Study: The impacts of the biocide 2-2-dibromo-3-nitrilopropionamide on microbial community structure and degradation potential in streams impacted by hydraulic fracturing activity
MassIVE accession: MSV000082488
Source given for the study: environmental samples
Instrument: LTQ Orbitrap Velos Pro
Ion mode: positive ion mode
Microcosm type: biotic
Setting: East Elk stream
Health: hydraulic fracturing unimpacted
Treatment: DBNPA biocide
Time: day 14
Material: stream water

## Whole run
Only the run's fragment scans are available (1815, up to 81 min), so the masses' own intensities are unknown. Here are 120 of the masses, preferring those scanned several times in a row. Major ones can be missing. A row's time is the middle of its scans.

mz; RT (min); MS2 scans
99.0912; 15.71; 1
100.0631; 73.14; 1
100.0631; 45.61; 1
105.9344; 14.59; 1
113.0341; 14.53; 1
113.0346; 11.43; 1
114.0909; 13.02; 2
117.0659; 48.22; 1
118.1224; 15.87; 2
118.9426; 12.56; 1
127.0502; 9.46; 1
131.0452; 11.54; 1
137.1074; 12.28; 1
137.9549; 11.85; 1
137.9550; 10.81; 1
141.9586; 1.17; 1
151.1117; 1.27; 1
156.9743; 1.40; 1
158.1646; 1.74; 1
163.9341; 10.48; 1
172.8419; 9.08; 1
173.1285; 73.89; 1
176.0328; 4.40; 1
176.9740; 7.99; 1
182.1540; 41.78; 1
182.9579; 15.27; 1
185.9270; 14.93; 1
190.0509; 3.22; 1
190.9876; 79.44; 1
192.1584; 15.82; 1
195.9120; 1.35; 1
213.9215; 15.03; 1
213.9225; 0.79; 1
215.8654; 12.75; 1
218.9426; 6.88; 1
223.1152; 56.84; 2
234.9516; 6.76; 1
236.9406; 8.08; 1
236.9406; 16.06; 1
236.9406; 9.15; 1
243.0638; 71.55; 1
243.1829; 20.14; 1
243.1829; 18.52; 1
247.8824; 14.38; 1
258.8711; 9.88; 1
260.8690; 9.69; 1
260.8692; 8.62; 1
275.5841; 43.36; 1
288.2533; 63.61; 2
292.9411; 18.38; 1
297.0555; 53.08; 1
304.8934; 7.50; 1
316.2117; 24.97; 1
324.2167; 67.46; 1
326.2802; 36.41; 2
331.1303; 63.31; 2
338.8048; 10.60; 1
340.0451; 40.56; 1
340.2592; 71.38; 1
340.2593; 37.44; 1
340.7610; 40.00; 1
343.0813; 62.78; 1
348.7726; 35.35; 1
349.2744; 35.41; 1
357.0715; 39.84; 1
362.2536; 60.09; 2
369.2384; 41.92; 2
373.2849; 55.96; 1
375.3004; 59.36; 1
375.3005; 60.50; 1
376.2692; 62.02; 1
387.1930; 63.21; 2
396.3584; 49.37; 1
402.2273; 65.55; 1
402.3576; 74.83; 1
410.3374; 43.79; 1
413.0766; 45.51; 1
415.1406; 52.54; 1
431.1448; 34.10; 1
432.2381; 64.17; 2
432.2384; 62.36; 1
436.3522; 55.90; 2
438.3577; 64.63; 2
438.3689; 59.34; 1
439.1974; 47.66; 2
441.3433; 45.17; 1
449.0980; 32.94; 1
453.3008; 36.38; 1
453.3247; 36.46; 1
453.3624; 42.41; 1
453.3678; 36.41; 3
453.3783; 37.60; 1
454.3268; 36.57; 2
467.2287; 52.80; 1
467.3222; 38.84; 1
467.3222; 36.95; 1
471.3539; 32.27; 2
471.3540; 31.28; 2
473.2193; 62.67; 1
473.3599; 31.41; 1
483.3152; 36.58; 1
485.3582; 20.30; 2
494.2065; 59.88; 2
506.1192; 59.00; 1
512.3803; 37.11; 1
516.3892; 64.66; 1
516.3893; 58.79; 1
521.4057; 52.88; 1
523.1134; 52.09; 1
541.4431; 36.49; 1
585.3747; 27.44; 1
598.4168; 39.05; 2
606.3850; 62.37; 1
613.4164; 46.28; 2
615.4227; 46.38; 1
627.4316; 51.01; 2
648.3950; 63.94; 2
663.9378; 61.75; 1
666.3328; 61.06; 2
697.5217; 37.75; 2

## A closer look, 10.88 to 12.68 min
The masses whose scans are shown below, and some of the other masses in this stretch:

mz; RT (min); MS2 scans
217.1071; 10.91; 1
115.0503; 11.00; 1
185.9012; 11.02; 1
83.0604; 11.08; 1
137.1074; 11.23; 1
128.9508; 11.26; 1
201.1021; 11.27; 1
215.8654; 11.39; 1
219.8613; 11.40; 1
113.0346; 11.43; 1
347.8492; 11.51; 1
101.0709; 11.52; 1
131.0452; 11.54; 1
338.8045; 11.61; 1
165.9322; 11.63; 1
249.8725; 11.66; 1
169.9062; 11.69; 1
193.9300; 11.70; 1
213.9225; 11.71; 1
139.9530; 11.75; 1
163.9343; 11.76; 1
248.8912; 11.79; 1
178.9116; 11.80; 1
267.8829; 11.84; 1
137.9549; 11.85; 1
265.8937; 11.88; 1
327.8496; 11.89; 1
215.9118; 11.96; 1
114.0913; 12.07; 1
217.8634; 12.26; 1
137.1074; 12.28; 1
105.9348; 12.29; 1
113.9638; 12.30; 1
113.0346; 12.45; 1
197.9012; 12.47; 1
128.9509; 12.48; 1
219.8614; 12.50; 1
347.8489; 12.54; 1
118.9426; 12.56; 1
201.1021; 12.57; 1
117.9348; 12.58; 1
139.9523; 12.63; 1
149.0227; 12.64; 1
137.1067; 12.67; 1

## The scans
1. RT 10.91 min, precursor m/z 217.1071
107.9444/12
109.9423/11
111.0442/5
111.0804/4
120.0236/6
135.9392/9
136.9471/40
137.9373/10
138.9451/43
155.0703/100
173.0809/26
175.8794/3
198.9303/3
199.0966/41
Ion formula probably C10H17O5+. The call may need more than this one scan. Estimated probability 0.79.
Possible structures (probability): bis(2-hydroxyethyl) hexanedioate, O=C(CCCCC(=O)OCCO)OCCO as [M+H-H2O]+ (0.10); Lactone G (AA-DEG), O=C1CCCCC(=O)OCCOCCO1 as [M+H]+ (0.10); 6-[2-(2-hydroxyethoxy)ethoxy]-6-oxohexanoic acid, O=C(O)CCCCC(=O)OCCOCCO as [M+H-H2O]+ (0.07); something else (0.73)
Peak assignments: 111.0442 C6H7O2+; 155.0703 C8H11O3+ loss of C2H6O2; 173.0809 C8H13O4+ loss of C2H4O; 199.0966 C10H15O4+ loss of H2O

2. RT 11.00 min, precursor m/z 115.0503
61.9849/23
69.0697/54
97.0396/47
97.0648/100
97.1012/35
Likely formula C4H6N2O2 ([M+H]+, ion C4H7N2O2+). Much of the strong signal is not assigned to this ion.

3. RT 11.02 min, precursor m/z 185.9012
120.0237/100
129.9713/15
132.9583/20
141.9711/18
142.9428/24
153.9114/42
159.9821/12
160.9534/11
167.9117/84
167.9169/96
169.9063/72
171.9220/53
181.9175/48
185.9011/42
Likely inorganic or metal-containing ion. Estimated probability 0.80.

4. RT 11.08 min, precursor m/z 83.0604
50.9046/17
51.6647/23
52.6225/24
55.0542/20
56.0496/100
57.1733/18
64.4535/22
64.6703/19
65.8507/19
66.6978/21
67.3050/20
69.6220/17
Likely formula C4H6N2 ([M+H]+, ion C4H7N2+). Much of the strong signal is not assigned to this ion.

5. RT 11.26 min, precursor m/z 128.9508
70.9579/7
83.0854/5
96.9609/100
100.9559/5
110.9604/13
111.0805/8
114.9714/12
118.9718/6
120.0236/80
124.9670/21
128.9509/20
Likely inorganic or metal-containing ion. Estimated probability 0.80.

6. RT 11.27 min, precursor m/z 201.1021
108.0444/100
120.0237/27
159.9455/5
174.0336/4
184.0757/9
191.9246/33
Likely formula C12H12N2O ([M+H]+, ion C12H13N2O+). Estimated probability 0.91.
Possible structures for C12H12N2O [M+H]+ (probability): 4,4`-Oxydianiline, Nc1ccc(Oc2ccc(N)cc2)cc1 (0.21); 2-(2-aminophenoxy)aniline, Nc1ccccc1Oc1ccccc1N (0.13); something else (0.66)
Peak assignments: 108.0444 C6H6NO+ loss of C6H7N; 184.0757 C12H10NO+ loss of NH3

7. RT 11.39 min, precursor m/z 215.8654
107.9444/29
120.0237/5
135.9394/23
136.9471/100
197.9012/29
Likely inorganic or metal-containing ion. Estimated probability 0.80.

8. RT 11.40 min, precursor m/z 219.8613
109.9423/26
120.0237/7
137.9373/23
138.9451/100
Likely inorganic or metal-containing ion. Estimated probability 0.80.

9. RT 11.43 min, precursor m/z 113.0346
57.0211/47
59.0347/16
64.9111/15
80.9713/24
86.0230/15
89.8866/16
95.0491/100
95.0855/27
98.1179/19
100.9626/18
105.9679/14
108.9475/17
Likely formula C4H4N2O2 ([M+H]+, ion C4H5N2O2+). Much of the strong signal is not assigned to this ion.

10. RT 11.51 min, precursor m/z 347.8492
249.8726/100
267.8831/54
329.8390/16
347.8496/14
Likely inorganic or metal-containing ion. Estimated probability 0.80.

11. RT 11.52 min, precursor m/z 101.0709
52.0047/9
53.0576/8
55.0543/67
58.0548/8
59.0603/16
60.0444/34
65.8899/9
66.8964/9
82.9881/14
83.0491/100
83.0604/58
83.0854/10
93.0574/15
Ion formula probably C4H9N2O+.

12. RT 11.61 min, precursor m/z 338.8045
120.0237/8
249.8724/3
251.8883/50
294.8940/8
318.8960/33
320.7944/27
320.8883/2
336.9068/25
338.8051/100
Likely inorganic or metal-containing ion. Estimated probability 0.80.

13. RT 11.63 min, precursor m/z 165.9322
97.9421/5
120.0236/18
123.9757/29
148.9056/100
Ion formula probably C3H5BrNS+. Estimated probability 0.54.
Peak assignments: 148.9056 C3H2BrS+ loss of NH3

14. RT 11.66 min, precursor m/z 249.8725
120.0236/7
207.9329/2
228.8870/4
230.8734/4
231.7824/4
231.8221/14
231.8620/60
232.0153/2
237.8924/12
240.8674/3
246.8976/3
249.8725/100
Likely inorganic or metal-containing ion. Estimated probability 0.80.

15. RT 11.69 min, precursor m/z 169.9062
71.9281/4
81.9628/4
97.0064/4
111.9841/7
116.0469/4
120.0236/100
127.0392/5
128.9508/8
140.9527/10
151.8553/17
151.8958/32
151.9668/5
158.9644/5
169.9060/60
Likely inorganic or metal-containing ion. Estimated probability 0.80.

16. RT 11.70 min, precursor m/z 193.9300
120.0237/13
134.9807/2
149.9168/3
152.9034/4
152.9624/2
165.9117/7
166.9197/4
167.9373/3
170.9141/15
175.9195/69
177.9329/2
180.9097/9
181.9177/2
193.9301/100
Likely inorganic or metal-containing ion. Estimated probability 0.80.

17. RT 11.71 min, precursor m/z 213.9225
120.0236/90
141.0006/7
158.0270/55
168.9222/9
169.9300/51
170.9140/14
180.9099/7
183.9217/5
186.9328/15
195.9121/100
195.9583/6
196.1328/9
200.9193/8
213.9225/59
Likely formula C5H2Cl3NO2 ([M+H]+, ion C5H3Cl3NO2+).

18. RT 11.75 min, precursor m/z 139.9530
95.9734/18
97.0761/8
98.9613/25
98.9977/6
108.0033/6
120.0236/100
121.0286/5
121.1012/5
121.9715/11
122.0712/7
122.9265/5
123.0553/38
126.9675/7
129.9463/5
No annotation.

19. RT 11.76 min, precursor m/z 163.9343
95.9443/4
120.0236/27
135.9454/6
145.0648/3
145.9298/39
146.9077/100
Ion formula probably C3H3BrNO2+. Estimated probability 0.75.
Peak assignments: 146.9077 C3BrO2+ loss of NH3

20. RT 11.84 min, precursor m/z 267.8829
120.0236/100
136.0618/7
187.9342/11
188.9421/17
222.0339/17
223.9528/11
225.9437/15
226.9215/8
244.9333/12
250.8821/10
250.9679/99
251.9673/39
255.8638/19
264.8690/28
Likely inorganic or metal-containing ion. Estimated probability 0.80.

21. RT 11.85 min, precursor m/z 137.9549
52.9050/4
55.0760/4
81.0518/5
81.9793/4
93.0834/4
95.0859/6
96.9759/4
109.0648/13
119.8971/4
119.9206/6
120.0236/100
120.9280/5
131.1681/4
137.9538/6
Ion formula probably C2H5BrNO+. This scan alone may not settle the call. Much of the strong signal is not assigned to this ion.

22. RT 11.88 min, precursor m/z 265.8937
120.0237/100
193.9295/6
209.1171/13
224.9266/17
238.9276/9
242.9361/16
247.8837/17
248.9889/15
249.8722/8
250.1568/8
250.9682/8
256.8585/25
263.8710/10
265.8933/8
Likely inorganic or metal-containing ion. Estimated probability 0.80.

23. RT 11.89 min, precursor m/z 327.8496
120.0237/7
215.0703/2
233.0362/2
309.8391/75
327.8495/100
Likely inorganic or metal-containing ion. Estimated probability 0.80.

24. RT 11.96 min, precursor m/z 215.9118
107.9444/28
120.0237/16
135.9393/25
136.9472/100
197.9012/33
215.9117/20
Likely inorganic or metal-containing ion. Estimated probability 0.80.

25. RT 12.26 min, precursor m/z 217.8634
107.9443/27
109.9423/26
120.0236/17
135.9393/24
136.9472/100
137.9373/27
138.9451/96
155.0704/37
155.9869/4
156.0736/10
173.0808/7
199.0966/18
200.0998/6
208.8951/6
Likely inorganic or metal-containing ion. Estimated probability 0.80.

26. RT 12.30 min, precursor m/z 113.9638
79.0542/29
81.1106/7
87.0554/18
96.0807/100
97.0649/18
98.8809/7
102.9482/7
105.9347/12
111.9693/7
Unassigned.

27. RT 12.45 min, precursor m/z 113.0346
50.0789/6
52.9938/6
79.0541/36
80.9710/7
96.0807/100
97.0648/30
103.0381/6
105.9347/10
Ion formula probably C4H5N2O2+. Much of the strong signal is not assigned to this ion.

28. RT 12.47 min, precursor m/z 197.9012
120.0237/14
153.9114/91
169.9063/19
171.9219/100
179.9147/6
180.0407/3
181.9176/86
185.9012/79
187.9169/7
Likely inorganic or metal-containing ion. Estimated probability 0.80.

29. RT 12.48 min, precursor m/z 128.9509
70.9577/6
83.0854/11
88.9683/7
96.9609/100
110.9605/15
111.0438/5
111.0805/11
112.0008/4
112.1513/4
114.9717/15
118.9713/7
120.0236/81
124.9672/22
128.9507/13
Likely inorganic or metal-containing ion. Estimated probability 0.80.

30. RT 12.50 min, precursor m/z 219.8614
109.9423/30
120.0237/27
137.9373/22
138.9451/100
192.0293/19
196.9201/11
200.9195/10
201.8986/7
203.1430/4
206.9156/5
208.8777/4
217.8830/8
Likely inorganic or metal-containing ion. Estimated probability 0.80.

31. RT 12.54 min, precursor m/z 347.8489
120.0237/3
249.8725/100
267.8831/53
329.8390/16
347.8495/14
Likely inorganic or metal-containing ion. Estimated probability 0.80.

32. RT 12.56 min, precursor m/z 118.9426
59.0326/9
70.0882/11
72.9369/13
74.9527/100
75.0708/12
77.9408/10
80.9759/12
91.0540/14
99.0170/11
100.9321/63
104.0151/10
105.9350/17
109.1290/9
Likely inorganic or metal-containing ion. Estimated probability 0.80.

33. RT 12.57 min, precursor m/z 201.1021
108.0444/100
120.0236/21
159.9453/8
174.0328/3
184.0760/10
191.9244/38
Likely formula C12H12N2O ([M+H]+, ion C12H13N2O+). Estimated probability 0.89.
Possible structures for C12H12N2O [M+H]+ (probability): 4,4`-Oxydianiline, Nc1ccc(Oc2ccc(N)cc2)cc1 (0.21); 2-(2-aminophenoxy)aniline, Nc1ccccc1Oc1ccccc1N (0.13); something else (0.66)
Peak assignments: 108.0444 C6H6NO+ loss of C6H7N; 184.0760 C12H10NO+ loss of NH3

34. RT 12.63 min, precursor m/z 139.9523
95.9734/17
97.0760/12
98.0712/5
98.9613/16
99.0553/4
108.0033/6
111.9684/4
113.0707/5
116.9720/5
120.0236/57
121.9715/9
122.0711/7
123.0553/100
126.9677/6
No annotation.

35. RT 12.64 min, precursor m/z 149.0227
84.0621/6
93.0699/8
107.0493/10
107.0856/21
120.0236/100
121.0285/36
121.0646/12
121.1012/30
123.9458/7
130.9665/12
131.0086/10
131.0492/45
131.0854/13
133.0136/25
Ion formula probably C8H5O3+. The call may need more than this one scan. Much of the strong signal is not assigned to this ion.

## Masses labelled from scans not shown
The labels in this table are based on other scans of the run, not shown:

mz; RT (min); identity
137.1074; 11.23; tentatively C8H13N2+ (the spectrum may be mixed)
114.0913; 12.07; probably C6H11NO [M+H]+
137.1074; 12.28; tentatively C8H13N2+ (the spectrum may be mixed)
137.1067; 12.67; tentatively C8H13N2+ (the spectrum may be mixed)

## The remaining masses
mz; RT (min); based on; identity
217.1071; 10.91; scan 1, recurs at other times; tentatively C10H17O5+ (perhaps background, or a peak's tail)
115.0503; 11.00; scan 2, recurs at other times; probably C4H6N2O2 [M+H]+ (the spectrum may be mixed) (perhaps background, or a peak's tail)
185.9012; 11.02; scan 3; probably an inorganic or metal-containing ion
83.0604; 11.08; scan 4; probably C4H6N2 [M+H]+ (the spectrum may be mixed)
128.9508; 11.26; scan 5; probably an inorganic or metal-containing ion
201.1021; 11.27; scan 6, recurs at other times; probably C12H12N2O [M+H]+ (perhaps background, or a peak's tail)
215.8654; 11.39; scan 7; probably an inorganic or metal-containing ion
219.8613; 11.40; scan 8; probably an inorganic or metal-containing ion
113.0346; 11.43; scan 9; probably C4H4N2O2 [M+H]+ (the spectrum may be mixed)
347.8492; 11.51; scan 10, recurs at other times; probably an inorganic or metal-containing ion (perhaps background, or a peak's tail)
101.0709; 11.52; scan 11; tentatively C4H9N2O+
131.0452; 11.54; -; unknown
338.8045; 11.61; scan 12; probably an inorganic or metal-containing ion
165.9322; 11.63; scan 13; tentatively C3H5BrNS+
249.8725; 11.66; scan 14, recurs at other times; probably an inorganic or metal-containing ion (perhaps background, or a peak's tail)
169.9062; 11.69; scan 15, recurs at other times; probably an inorganic or metal-containing ion (perhaps background, or a peak's tail)
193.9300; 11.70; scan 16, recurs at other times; probably an inorganic or metal-containing ion (perhaps background, or a peak's tail)
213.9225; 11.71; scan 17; probably C5H2Cl3NO2 [M+H]+
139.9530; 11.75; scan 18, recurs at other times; unknown (perhaps background, or a peak's tail)
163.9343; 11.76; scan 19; tentatively C3H3BrNO2+
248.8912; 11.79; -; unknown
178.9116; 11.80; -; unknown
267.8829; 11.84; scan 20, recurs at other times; probably an inorganic or metal-containing ion (perhaps background, or a peak's tail)
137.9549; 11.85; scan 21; tentatively C2H5BrNO+ (the spectrum may be mixed)
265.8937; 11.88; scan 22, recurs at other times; probably an inorganic or metal-containing ion (perhaps background, or a peak's tail)
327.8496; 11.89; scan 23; probably an inorganic or metal-containing ion
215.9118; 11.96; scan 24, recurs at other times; probably an inorganic or metal-containing ion (perhaps background, or a peak's tail)
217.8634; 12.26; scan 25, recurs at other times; probably an inorganic or metal-containing ion (perhaps background, or a peak's tail)
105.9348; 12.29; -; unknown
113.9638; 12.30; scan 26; unknown
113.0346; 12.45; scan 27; tentatively C4H5N2O2+ (the spectrum may be mixed)
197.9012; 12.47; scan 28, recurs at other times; probably an inorganic or metal-containing ion (perhaps background, or a peak's tail)
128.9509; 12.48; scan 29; probably an inorganic or metal-containing ion
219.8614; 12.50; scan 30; probably an inorganic or metal-containing ion
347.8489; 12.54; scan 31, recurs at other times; probably an inorganic or metal-containing ion (perhaps background, or a peak's tail)
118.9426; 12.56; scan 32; probably an inorganic or metal-containing ion
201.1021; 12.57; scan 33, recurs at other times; probably C12H12N2O [M+H]+ (perhaps background, or a peak's tail)
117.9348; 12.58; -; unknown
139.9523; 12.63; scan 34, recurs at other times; unknown (perhaps background, or a peak's tail)
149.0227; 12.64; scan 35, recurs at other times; tentatively C8H5O3+ (the spectrum may be mixed) (perhaps background, or a peak's tail)